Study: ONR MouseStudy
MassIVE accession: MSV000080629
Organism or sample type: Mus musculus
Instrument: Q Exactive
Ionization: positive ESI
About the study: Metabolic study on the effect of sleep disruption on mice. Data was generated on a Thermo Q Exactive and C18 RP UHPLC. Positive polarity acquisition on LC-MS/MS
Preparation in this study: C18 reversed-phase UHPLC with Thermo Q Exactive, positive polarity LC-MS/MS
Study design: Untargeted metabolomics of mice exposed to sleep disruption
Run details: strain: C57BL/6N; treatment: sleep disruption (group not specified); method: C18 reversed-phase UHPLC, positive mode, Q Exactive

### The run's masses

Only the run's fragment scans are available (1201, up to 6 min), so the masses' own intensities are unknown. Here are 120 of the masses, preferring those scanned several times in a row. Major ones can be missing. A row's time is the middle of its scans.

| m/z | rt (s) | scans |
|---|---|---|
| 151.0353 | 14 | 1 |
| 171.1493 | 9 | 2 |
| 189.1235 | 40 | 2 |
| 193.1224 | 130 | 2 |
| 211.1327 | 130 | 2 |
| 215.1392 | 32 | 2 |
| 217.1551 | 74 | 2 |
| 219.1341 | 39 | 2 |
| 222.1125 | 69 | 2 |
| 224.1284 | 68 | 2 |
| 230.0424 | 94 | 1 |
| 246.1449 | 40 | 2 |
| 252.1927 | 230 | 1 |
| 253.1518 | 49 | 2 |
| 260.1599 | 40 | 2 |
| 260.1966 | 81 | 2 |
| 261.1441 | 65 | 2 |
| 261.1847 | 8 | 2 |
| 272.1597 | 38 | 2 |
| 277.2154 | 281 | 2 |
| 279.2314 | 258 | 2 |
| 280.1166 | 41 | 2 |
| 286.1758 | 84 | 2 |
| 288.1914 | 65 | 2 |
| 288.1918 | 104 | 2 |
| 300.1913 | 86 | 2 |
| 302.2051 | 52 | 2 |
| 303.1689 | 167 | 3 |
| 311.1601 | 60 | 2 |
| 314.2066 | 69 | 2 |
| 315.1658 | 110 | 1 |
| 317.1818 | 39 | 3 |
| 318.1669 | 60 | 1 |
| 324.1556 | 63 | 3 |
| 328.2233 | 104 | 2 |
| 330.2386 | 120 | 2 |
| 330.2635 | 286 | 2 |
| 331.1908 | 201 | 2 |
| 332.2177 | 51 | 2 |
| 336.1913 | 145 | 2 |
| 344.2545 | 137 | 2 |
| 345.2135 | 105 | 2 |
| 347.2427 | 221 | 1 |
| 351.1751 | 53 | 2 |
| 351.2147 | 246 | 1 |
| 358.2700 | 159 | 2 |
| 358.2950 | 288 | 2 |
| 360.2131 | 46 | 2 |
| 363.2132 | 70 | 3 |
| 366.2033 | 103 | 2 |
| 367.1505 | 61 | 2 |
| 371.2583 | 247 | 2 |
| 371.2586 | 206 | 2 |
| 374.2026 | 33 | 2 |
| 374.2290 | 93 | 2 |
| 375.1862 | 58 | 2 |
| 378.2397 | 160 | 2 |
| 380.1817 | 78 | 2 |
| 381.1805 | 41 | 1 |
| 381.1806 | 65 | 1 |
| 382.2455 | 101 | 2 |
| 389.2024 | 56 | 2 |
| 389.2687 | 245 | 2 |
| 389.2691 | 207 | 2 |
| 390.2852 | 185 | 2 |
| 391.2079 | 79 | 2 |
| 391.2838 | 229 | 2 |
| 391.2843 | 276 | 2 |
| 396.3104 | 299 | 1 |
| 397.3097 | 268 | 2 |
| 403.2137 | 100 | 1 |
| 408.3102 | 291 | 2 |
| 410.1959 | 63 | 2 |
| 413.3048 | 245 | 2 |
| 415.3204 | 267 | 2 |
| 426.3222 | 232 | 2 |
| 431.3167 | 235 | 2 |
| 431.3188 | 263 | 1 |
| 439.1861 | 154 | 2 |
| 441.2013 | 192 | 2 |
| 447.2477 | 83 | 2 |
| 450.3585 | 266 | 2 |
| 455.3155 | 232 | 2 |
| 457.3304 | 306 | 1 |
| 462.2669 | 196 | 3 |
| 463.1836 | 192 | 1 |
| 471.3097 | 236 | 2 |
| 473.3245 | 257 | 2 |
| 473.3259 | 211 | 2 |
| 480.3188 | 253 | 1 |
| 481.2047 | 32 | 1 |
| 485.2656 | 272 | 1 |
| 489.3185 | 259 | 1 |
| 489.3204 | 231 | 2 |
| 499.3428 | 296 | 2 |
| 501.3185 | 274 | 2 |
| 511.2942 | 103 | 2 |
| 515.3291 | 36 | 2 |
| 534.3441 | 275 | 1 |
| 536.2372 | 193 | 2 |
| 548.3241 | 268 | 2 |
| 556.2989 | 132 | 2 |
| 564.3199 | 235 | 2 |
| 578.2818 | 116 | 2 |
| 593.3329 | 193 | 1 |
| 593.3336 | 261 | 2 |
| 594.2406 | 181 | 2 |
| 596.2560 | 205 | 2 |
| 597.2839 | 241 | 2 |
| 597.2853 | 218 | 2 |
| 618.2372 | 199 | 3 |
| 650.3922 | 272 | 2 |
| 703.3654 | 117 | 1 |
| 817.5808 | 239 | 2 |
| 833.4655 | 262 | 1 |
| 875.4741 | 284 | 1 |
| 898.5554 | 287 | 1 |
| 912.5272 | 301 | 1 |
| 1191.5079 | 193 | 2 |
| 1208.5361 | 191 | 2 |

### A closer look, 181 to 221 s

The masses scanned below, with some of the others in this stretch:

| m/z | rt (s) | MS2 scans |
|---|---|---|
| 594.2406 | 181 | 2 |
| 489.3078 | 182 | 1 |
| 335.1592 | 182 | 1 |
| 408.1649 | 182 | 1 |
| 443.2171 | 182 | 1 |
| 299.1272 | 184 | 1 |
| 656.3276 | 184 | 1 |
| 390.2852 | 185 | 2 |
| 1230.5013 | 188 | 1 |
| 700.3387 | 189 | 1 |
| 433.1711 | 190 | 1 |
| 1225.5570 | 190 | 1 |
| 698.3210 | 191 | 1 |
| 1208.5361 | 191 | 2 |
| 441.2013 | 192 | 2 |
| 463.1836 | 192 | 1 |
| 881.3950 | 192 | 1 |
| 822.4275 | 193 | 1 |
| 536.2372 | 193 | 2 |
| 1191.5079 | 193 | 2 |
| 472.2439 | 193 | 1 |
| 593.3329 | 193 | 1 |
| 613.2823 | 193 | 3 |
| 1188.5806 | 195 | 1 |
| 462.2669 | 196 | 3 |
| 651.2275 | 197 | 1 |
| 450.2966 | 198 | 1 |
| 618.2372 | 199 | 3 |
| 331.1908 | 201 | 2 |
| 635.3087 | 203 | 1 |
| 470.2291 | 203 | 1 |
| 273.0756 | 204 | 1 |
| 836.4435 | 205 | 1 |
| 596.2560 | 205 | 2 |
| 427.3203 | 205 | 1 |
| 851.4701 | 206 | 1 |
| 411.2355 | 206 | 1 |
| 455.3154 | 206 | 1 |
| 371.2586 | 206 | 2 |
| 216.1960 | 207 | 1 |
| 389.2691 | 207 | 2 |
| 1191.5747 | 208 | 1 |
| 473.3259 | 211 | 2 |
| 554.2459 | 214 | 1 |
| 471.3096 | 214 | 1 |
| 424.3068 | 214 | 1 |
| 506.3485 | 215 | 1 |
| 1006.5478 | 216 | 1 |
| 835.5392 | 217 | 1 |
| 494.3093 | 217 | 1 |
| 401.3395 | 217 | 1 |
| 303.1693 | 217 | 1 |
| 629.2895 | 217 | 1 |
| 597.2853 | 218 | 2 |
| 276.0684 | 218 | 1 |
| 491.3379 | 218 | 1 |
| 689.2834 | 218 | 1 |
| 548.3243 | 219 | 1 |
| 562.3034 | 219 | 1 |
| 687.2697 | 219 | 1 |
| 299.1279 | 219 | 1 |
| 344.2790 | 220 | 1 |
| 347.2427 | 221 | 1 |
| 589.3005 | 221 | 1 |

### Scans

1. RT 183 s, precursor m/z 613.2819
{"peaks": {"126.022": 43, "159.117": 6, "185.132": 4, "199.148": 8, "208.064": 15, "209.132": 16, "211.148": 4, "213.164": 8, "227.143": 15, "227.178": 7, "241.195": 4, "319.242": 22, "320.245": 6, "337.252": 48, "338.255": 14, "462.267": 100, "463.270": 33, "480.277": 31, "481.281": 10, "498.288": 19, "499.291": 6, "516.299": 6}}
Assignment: [M+NH4]+ of C26H45NO10S2; a weak lead is 3-Sulfocholyltaurine, CC(CCC(=O)NCCS(=O)(=O)O)C1CCC2C3C(O)CC4CC(OS(=O)(=O)O)CCC4(C)C3CC(O)C12C or something close to it. Class: Steroids and steroid derivatives.
Possible structures for C26H45NO10S2 [M+NH4]+ (probability):
- 3-Sulfocholyltaurine, CC(CCC(=O)NCCS(=O)(=O)O)C1CCC2C3C(O)CC4CC(OS(=O)(=O)O)CCC4(C)C3CC(O)C12C 0.28
- CC(CCC(=O)NCCS(=O)(=O)O)C1CCC2C3C(OS(=O)(=O)O)CC4CC(O)CCC4(C)C3CC(O)C12C 0.14
- CC(CCC(=O)NCCS(=O)(=O)O)C1CCC2C3C(O)CC4CC(O)CCC4(C)C3CC(OS(=O)(=O)O)C12C (in silico) 0.03
- other 0.55
Assigned peaks:
- 126.022 C2H8NO3S+
- 159.117 C12H15+
- 199.148 C15H19+
- 208.064 C7H14NO4S+
- 211.148 C16H19+
- 213.164 C16H21+
- 227.143 C16H19O+
- 227.178 C17H23+
- 241.195 C18H25+
- 462.267 C22H40NO9+
- 516.299 C26H46NO7S+ loss of H3NO3S

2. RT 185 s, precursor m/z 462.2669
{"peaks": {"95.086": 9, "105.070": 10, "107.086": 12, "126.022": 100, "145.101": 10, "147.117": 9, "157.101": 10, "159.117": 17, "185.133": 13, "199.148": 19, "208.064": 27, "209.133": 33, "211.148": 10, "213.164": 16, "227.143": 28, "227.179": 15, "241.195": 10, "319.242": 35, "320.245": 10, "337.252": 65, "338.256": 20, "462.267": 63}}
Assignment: Tentative composition C26H40NO4S+.
Assigned peaks:
- 95.086 C7H11+
- 105.070 C8H9+
- 107.086 C8H11+
- 126.022 C2H8NO3S+
- 145.101 C11H13+
- 147.117 C11H15+
- 157.101 C12H13+
- 159.117 C12H15+
- 185.133 C14H17+
- 199.148 C15H19+
- 208.064 C7H14NO4S+
- 209.133 C16H17+
- 211.148 C16H19+
- 213.164 C16H21+
- 227.143 C16H19O+
- 227.179 C17H23+
- 241.195 C18H25+
- 319.242 C24H31+
- 337.252 C24H33O+
- 462.267 precursor

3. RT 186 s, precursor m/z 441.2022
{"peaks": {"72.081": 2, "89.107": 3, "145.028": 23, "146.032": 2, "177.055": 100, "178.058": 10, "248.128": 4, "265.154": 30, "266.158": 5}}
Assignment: Putatively Diferuloyl putrescine (C24H28N2O6, [M+H]+): COc1cc(C=CC(=O)NCCCCNC(=O)C=Cc2ccc(O)c(OC)c2)ccc1O.
Assigned peaks:
- 145.028 C9H5O2+
- 177.055 C10H9O3+ feruloyl acylium
- 248.128 C14H18NO3+ (piece *CCCCNC(=O)C=Cc1ccc(O)c(OC)c1)
- 265.154 C14H21N2O3+ (piece *NCCCCNC(=O)C=Cc1ccc(O)c(OC)c1)

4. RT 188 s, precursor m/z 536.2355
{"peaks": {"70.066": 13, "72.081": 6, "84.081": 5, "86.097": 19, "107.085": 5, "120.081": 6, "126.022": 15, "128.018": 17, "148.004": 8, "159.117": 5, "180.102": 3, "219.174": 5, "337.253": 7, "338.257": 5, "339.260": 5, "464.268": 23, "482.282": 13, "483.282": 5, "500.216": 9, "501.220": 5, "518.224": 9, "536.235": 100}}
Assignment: Tentative composition C21H38N5O9S+. This spectrum alone may not be enough to confirm it.
Assigned peaks:
- 70.066 C4H8N+
- 72.081 C4H10N+
- 84.081 C5H10N+
- 86.097 C5H12N+
- 107.085 C8H11+
- 120.081 C8H10N+
- 126.022 C2H8NO3S+
- 159.117 C12H15+
- 180.102 C10H14NO2+
- 219.174 C15H23O+
- 500.216 C21H34N5O7S+ loss of 2 H2O
- 536.235 precursor

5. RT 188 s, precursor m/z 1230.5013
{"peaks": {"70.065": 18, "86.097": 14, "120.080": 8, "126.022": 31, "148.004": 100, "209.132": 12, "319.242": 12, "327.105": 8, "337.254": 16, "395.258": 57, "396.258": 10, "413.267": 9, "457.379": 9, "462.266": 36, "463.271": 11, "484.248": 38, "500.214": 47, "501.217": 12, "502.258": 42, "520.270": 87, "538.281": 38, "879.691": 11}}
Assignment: Low-mass fragments fit 120.080 C8H10N+, 86.097 C5H12N+, 70.065 C4H8N+. Possible markers: 70.065 (proline immonium).

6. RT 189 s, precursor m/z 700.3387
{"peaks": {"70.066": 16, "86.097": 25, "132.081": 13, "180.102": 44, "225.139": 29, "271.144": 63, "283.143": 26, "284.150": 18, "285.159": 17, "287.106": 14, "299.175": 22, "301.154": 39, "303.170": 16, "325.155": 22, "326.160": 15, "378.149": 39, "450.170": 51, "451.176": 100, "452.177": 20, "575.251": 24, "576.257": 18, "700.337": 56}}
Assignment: Low-mass fragments fit 132.081 C9H10N+, 86.097 C5H12N+, 70.066 C4H8N+. Possible markers: 86.097 (leucine or isoleucine immonium), 70.066 (proline immonium).

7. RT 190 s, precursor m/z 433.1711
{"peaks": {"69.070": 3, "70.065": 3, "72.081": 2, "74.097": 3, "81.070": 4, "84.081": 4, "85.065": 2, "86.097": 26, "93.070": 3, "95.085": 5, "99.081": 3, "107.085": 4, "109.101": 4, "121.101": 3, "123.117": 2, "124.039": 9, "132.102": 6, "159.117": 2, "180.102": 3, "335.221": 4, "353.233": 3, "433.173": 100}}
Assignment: Tentative composition C23H26N2NaO5+. Another ion of the same compound would help confirm this.
Assigned peaks:
- 69.070 C5H9+
- 70.065 C4H8N+
- 72.081 C4H10N+
- 74.097 C4H12N+
- 81.070 C6H9+
- 84.081 C5H10N+
- 85.065 C5H9O+
- 86.097 C5H12N+
- 93.070 C7H9+
- 95.085 C7H11+
- 99.081 C6H11O+
- 107.085 C8H11+
- 109.101 C8H13+
- 121.101 C9H13+
- 123.117 C9H15+
- 124.039 C6H6NO2+
- 132.102 C6H14NO2+
- 159.117 C12H15+
- 180.102 C10H14NO2+
- 433.173 precursor

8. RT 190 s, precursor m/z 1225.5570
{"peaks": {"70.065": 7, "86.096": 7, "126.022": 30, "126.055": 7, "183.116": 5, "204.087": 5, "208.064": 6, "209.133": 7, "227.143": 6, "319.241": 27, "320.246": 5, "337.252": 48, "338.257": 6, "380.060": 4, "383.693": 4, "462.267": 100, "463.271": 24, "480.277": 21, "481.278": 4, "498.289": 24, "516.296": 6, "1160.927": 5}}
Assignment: Low-mass fragments fit 86.096 C5H12N+, 70.065 C4H8N+.

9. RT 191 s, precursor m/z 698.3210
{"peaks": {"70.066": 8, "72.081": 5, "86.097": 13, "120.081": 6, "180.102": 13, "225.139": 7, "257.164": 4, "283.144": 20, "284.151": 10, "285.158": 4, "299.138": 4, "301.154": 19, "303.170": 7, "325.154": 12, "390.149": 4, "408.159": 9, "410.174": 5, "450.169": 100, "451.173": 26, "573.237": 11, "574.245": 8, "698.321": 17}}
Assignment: C35H48N5O8S+; most likely C35H47N5O8S as [M+H]+. No structure assigned. Class: Tetrapyrroles and derivatives.
Assigned peaks:
- 70.066 C4H8N+
- 72.081 C4H10N+
- 86.097 C5H12N+
- 120.081 C8H10N+
- 180.102 C10H14NO2+
- 303.170 C17H23N2O3+
- 408.159 C19H26N3O5S+
- 450.169 C21H28N3O6S+
- 573.237 C28H37N4O7S+
- 698.321 precursor

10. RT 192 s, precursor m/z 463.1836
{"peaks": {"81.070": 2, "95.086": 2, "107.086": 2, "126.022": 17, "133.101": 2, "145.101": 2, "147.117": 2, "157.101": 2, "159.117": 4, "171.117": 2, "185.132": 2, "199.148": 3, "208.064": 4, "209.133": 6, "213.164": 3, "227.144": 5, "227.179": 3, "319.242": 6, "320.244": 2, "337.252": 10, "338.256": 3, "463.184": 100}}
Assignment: Comes out with scan 3, and the two masses fit one molecule, C24H28N2O6, as [M+H]+ there and [M+Na]+ here. [M+Na]+ of C24H28N2O6; best candidate, uncertain: Diferuloyl putrescine, COc1cc(C=CC(=O)NCCCCNC(=O)C=Cc2ccc(O)c(OC)c2)ccc1O. This scan alone may not settle the call.
Possible structures for C24H28N2O6 [M+Na]+ (probability):
- Diferuloyl putrescine, COc1cc(C=CC(=O)NCCCCNC(=O)C=Cc2ccc(O)c(OC)c2)ccc1O 0.61
- COc1ccc(C=CC(=O)NCCCCNC(=O)C=Cc2ccc(OC)c(O)c2)cc1O 0.04
- other 0.35
Assigned peaks:
- 81.070 C6H9+
- 95.086 C7H11+
- 107.086 C8H11+
- 133.101 C10H13+
- 145.101 C11H13+
- 147.117 C11H15+
- 157.101 C12H13+
- 159.117 C12H15+
- 171.117 C13H15+
- 185.132 C14H17+
- 199.148 C15H19+
- 208.064 C13H8N2O+•
- 209.133 C16H17+
- 213.164 C16H21+
- 227.144 C16H19O+
- 227.179 C17H23+
- 463.184 precursor

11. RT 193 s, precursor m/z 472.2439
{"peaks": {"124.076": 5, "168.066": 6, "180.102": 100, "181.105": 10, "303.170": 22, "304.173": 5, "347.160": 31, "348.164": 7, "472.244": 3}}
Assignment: Tentative composition C25H34N3O6+. Another ion of the same compound would help confirm this.
Assigned peaks:
- 124.076 C7H10NO+
- 168.066 C8H10NO3+
- 180.102 C10H14NO2+
- 303.170 C17H23N2O3+
- 347.160 C18H23N2O5+
- 472.244 precursor

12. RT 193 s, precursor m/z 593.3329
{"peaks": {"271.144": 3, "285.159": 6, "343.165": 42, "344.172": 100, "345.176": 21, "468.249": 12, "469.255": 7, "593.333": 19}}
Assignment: C33H45N4O6+; most likely C33H44N4O6 as [M+H]+. No structure assigned. Class: Tetrapyrroles and derivatives.
Possible structures for C33H44N4O6 [M+H]+ (probability):
- CCC1=C(C)C(Cc2[nH]c(C=C3N=C(CC4NC(=O)C(C)C4CC)C(C)=C3CCC(=O)O)c(CCC(=O)O)c2C)NC1=O (in silico) 0.16
- other 0.84
Assigned peaks:
- 285.159 C17H21N2O2+
- 343.165 C19H23N2O4+
- 344.172 C19H24N2O4+•
- 468.249 C26H34N3O5+
- 593.333 precursor

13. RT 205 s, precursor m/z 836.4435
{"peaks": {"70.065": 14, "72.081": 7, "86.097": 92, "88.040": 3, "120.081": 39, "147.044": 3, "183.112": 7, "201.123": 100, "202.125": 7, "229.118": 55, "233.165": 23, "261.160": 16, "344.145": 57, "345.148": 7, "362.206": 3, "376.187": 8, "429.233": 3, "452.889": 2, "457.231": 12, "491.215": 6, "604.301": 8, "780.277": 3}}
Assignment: C39H62N7O13+; most likely C39H61N7O13 as [M+H]+. No structure assigned. Class: Polypeptides.
Assigned peaks:
- 70.065 C4H8N+
- 72.081 C4H10N+
- 86.097 C5H12N+
- 120.081 C8H10N+
- 183.112 C9H15N2O2+
- 201.123 C9H17N2O3+
- 233.165 C14H21N2O+
- 261.160 C15H21N2O2+
- 604.301 C29H42N5O9+

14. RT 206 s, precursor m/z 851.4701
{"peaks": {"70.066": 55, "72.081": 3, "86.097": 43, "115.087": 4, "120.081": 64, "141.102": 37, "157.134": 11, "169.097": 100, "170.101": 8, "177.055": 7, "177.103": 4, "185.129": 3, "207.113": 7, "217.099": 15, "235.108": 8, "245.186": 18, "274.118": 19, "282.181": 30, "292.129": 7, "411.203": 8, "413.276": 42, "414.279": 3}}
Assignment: Ion formula C43H63N8O10+; adduct and structure open.
Assigned peaks:
- 70.066 C4H8N+
- 86.097 C5H12N+
- 120.081 C8H10N+
- 141.102 C7H13N2O+
- 157.134 C8H17N2O+
- 169.097 C8H13N2O2+
- 177.055 C10H9O3+
- 207.113 C11H15N2O2+
- 235.108 C12H15N2O3+
- 245.186 C12H25N2O3+
- 274.118 C14H16N3O3+
- 282.181 C14H24N3O3+

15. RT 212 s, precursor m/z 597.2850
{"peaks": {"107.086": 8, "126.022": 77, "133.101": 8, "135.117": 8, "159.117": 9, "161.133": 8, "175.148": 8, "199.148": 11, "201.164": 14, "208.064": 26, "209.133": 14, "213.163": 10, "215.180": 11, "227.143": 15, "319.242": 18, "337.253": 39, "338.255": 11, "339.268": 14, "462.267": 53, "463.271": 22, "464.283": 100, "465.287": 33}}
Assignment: [M+NH4]+ of C26H45NO9S2; a weak lead is Taurochenodeoxycholic acid 3-sulfate, CC(CCC(=O)NCCS(=O)(=O)O)C1CCC2C3C(O)CC4CC(OS(=O)(=O)O)CCC4(C)C3CCC12C or something close to it.
Possible structures for C26H45NO9S2 [M+NH4]+ (probability):
- Taurochenodeoxycholic acid 3-sulfate, CC(CCC(=O)NCCS(=O)(=O)O)C1CCC2C3C(O)CC4CC(OS(=O)(=O)O)CCC4(C)C3CCC12C 0.18
- Taurochenodeoxycholic acid 7-sulfate, CC(CCC(=O)NCCS(=O)(=O)O)C1CCC2C3C(OS(=O)(=O)O)CC4CC(O)CCC4(C)C3CCC12C 0.04
- other 0.78
Assigned peaks:
- 107.086 C8H11+
- 126.022 C2H8NO3S+
- 133.101 C10H13+
- 135.117 C10H15+
- 159.117 C12H15+
- 161.133 C12H17+
- 175.148 C13H19+
- 199.148 C15H19+
- 201.164 C15H21+
- 208.064 C7H14NO4S+
- 213.163 C16H21+
- 215.180 C16H23+
- 227.143 C16H19O+
- 339.268 C24H35O+
- 462.267 C22H40NO9+
- 464.283 C22H42NO9+

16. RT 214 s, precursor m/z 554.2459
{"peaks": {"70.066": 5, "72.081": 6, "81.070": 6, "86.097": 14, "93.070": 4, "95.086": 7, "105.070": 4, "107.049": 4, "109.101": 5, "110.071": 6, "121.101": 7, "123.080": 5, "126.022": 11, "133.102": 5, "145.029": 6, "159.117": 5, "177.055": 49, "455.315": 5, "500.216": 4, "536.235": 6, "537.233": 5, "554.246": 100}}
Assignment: Precursor loses H2O to 536.235. Low-mass fragments fit 159.117 C12H15+, 133.102 C10H13+, 121.101 C9H13+, 109.101 C8H13+, 105.070 C8H9+, 95.086 C7H11+, 93.070 C7H9+, 86.097 C5H12N+, 81.070 C6H9+, 72.081 C4H10N+, 70.066 C4H8N+. Possible markers: 86.097 (leucine or isoleucine immonium). Ranked ion formulas (unconfirmed): C30H34F2N3O5+, score 0.16.

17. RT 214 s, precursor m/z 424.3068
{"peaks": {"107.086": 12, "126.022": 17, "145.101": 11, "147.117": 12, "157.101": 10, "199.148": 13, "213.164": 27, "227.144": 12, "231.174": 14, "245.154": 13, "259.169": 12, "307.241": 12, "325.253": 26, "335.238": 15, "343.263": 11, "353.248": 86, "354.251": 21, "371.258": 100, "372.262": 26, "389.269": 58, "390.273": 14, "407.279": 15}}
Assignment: [M+NH4]+ of C24H38O5; best candidate, uncertain: 3-alpha-7-beta-12-keto, CC(CCC(=O)O)C1CCC2C3C(O)CC4CC(O)CCC4(C)C3CC(=O)C12C.
Possible structures for C24H38O5 [M+NH4]+ (probability):
- 3-alpha-7-beta-12-keto, CC(CCC(=O)O)C1CCC2C3C(O)CC4CC(O)CCC4(C)C3CC(=O)C12C 0.62
- 3alpha,12beta-Dihydroxy-11-oxo-5beta-cholan-24-oic Acid, CC(CCC(=O)O)C1CCC2C3CCC4CC(O)CCC4(C)C3C(=O)C(O)C12C 0.10
- CC(CCC(=O)O)C1CC(=O)C2C3CCC4CC(O)CCC4(C)C3CC(O)C12C 0.05
- 3alpha,9alpha-Dihydroxy-11-oxo-5beta-cholan-24-oic Acid, CC(CCC(=O)O)C1CCC2C3CCC4CC(O)CCC4(C)C3(O)C(=O)CC12C 0.03
- other 0.20
Assigned peaks:
- 107.086 C8H11+
- 145.101 C11H13+
- 147.117 C11H15+
- 157.101 C12H13+
- 199.148 C15H19+
- 213.164 C16H21+
- 227.144 C16H19O+
- 231.174 C16H23O+
- 307.241 C23H31+
- 325.253 C23H33O+
- 335.238 C24H31O+
- 343.263 C23H35O2+
- 353.248 C24H33O2+
- 371.258 C24H35O3+ loss of 2 H2O + NH3
- 389.269 C24H37O4+ loss of H2O + NH3
- 407.279 C24H39O5+ loss of NH3

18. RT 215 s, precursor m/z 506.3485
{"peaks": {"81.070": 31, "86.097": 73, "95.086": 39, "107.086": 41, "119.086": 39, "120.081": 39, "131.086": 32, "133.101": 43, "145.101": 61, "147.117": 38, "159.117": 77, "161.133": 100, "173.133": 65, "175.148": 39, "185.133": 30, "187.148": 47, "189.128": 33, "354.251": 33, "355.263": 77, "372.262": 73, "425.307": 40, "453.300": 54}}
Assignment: Ion formula C29H48NO6+; adduct and structure open. This scan alone may not settle the call.
Assigned peaks:
- 81.070 C6H9+
- 95.086 C7H11+
- 107.086 C8H11+
- 119.086 C9H11+
- 131.086 C10H11+
- 133.101 C10H13+
- 145.101 C11H13+
- 147.117 C11H15+
- 159.117 C12H15+
- 161.133 C12H17+
- 173.133 C13H17+
- 175.148 C13H19+
- 185.133 C14H17+
- 187.148 C14H19+
- 189.128 C13H17O+
- 355.263 C24H35O2+
- 425.307 C28H41O3+
- 453.300 C29H41O4+ loss of 2 H2O + NH3

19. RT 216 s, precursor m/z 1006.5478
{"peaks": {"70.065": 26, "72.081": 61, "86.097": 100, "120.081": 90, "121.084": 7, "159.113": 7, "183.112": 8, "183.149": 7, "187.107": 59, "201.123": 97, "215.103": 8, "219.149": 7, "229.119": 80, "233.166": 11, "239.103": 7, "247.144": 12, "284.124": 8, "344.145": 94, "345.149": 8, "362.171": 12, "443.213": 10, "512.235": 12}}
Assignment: C47H76N9O15+; most likely C47H75N9O15 as [M+H]+. No structure assigned.
Assigned peaks:
- 70.065 C4H8N+
- 72.081 C4H10N+
- 86.097 C5H12N+
- 120.081 C8H10N+
- 159.113 C7H15N2O2+
- 183.149 C10H19N2O+
- 187.107 C8H15N2O3+
- 201.123 C9H17N2O3+
- 219.149 C13H19N2O+
- 233.166 C14H21N2O+
- 247.144 C14H19N2O2+

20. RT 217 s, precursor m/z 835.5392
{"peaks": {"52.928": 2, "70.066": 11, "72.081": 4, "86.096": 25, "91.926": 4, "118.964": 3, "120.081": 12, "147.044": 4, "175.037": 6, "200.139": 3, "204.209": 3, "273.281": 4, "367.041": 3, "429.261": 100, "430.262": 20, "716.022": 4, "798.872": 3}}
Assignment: Elutes with scan 17, and the two masses fit one molecule, C24H38O5, as [M+NH4]+ there and [2M+Na]+ here. Without that clue: Low-mass fragments fit 120.081 C8H10N+, 86.096 C5H12N+, 70.066 C4H8N+. Possible markers: 86.096 (leucine or isoleucine immonium).

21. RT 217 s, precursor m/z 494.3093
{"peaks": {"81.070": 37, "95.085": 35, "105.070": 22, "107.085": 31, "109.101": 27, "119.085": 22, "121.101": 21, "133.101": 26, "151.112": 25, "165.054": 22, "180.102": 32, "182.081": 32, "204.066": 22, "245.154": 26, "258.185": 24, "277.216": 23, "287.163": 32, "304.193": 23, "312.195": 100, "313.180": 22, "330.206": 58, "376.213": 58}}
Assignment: C27H44NO7+; most likely C27H43NO7 as [M+H]+. No structure assigned. This scan alone may not settle the call.
Assigned peaks:
- 81.070 C6H9+
- 95.085 C7H11+
- 105.070 C8H9+
- 107.085 C8H11+
- 109.101 C8H13+
- 119.085 C9H11+
- 121.101 C9H13+
- 133.101 C10H13+
- 151.112 C10H15O+
- 165.054 C9H9O3+
- 180.102 C10H14NO2+
- 182.081 C9H12NO3+
- 204.066 C11H10NO3+
- 245.154 C16H21O2+
- 258.185 C17H24NO+
- 277.216 C18H29O2+
- 287.163 C18H23O3+
- 312.195 C17H28O5+•
- 330.206 C20H28NO3+
- 376.213 C21H30NO5+

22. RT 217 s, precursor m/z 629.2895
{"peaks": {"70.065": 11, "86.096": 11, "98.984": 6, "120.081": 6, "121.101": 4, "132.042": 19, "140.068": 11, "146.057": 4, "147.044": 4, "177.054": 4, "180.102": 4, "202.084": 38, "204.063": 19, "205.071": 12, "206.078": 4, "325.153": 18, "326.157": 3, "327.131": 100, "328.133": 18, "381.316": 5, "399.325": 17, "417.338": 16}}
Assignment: Tentative composition C33H42N4NaO7+. Class: Tetrapyrroles and derivatives.
Assigned peaks:
- 70.065 C4H8N+
- 86.096 C5H12N+
- 120.081 C8H10N+
- 121.101 C9H13+
- 132.042 C6H7NNaO+
- 140.068 C5H11NNaO2+
- 146.057 C7H9NNaO+
- 177.054 C10H9O3+
- 180.102 C10H14NO2+
- 202.084 C10H13NNaO2+
- 204.063 C9H11NNaO3+

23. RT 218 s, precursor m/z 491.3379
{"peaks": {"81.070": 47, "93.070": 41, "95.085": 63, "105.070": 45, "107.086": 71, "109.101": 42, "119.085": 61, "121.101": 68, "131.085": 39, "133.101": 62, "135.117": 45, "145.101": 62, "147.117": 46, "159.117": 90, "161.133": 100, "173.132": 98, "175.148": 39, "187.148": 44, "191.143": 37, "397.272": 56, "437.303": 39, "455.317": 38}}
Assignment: Precursor loses 2 H2O to 455.317. Low-mass fragments fit 173.132 C13H17+, 161.133 C12H17+, 159.117 C12H15+, 147.117 C11H15+, 145.101 C11H13+, 135.117 C10H15+, 133.101 C10H13+, 131.085 C10H11+, 121.101 C9H13+, 119.085 C9H11+, 109.101 C8H13+, 107.086 C8H11+, 105.070 C8H9+, 95.085 C7H11+, 93.070 C7H9+, 81.070 C6H9+.

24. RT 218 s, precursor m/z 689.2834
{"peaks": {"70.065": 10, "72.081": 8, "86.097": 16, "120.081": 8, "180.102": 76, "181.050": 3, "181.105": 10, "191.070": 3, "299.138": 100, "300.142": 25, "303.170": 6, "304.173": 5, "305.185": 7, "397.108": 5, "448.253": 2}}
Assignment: Low-mass fragments fit 120.081 C8H10N+, 86.097 C5H12N+, 72.081 C4H10N+, 70.065 C4H8N+. Possible markers: 86.097 (leucine or isoleucine immonium).

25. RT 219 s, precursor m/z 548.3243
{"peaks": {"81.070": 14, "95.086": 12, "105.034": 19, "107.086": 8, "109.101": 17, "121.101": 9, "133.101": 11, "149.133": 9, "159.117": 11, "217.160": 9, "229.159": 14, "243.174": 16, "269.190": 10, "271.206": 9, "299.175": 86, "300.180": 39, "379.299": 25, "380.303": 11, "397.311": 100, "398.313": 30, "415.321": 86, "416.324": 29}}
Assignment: Tentative composition C27H50NO8S+. This scan alone may not settle the call.

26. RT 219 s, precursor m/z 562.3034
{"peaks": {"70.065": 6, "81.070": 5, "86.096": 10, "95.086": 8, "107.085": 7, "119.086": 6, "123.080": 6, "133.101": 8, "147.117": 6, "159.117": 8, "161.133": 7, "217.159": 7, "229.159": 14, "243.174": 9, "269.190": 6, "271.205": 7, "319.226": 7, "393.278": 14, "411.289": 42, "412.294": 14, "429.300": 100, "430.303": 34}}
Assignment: C27H48NO9S+; most likely C27H44O9S as [M+NH4]+. No structure assigned.

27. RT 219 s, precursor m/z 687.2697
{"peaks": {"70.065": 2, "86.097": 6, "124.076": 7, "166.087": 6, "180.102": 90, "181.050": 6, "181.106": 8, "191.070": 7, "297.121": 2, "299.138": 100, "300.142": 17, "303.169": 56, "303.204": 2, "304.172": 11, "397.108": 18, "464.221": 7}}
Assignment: Low-mass fragments fit 124.076 C7H10NO+, 86.097 C5H12N+.

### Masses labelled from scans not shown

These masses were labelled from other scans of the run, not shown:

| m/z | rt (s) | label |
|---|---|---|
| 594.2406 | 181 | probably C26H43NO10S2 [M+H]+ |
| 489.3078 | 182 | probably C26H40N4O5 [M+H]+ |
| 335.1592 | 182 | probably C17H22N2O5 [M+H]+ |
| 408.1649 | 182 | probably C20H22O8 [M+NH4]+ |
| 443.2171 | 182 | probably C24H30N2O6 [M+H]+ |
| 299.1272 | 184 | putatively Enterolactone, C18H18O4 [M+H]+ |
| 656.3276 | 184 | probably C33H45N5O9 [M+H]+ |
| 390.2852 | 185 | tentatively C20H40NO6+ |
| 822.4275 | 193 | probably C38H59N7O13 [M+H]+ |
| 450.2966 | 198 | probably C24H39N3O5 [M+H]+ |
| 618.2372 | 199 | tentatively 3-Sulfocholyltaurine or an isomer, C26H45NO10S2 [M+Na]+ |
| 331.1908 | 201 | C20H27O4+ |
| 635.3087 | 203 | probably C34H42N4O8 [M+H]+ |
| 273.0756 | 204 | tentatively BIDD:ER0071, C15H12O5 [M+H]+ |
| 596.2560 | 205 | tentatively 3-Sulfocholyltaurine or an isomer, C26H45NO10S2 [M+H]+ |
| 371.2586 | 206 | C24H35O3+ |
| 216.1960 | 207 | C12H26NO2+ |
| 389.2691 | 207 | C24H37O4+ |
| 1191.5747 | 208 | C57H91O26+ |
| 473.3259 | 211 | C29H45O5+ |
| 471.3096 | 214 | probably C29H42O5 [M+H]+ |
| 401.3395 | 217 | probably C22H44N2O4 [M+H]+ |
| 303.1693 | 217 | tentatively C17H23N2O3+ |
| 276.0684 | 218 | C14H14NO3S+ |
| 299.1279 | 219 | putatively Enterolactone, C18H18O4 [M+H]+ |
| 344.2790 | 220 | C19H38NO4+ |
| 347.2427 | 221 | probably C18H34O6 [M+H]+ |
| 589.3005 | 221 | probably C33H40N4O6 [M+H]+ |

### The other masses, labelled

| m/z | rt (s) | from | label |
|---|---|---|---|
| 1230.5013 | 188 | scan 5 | unassigned |
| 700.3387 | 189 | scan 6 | unassigned |
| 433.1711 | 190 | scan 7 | tentatively C23H26N2NaO5+ |
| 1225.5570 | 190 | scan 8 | unassigned |
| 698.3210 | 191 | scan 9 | probably C35H47N5O8S [M+H]+ |
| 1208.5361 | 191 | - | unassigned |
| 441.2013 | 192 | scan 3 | putatively Diferuloyl putrescine, C24H28N2O6 [M+H]+ |
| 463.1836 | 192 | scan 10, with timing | probably [M+Na]+ of the molecule that gives 441.2013 (putatively Diferuloyl putrescine) |
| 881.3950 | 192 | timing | probably [2M+H]+ of the molecule that gives 441.2013 (putatively Diferuloyl putrescine) |
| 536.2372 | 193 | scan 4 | tentatively C21H38N5O9S+ |
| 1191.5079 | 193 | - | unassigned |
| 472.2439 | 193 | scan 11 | tentatively C25H34N3O6+ |
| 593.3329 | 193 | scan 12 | probably C33H44N4O6 [M+H]+ |
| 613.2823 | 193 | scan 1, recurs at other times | tentatively 3-Sulfocholyltaurine or an isomer, C26H45NO10S2 [M+NH4]+ (perhaps background, or a peak's tail) |
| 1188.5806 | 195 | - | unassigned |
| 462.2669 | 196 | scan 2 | tentatively C26H40NO4S+ |
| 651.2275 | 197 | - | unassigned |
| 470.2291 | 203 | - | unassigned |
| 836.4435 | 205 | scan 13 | probably C39H61N7O13 [M+H]+ |
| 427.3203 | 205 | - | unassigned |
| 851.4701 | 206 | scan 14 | C43H63N8O10+ |
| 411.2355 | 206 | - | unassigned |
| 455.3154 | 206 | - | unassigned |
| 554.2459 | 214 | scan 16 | unassigned |
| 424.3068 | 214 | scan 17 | tentatively 3-alpha-7-beta-12-keto, C24H38O5 [M+NH4]+ |
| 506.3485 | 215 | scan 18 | probably C29H48NO6+ |
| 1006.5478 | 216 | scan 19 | probably C47H75N9O15 [M+H]+ |
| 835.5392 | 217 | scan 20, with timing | probably [2M+Na]+ of the molecule that gives 424.3068 (tentatively 3-alpha-7-beta-12-keto) |
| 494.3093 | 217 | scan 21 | probably C27H43NO7 [M+H]+ |
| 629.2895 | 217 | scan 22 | tentatively C33H42N4NaO7+ |
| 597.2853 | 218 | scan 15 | tentatively Taurochenodeoxycholic acid 3-sulfate or an isomer, C26H45NO9S2 [M+NH4]+ |
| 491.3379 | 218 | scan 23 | unassigned |
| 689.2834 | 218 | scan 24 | unassigned |
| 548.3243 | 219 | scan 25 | tentatively C27H50NO8S+ |
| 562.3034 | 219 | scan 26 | probably C27H44O9S [M+NH4]+ |
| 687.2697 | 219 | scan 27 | unassigned |

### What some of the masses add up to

- At 192 s, 3 masses probably come from one molecule, putatively Diferuloyl putrescine (C24H28N2O6): 441.2013 [M+H]+, 463.1836 [M+Na]+ and 881.3950 [2M+H]+.
- At 214 s, 2 masses probably come from one molecule, tentatively 3-alpha-7-beta-12-keto (C24H38O5): 424.3068 [M+NH4]+ and 835.5392 [2M+Na]+.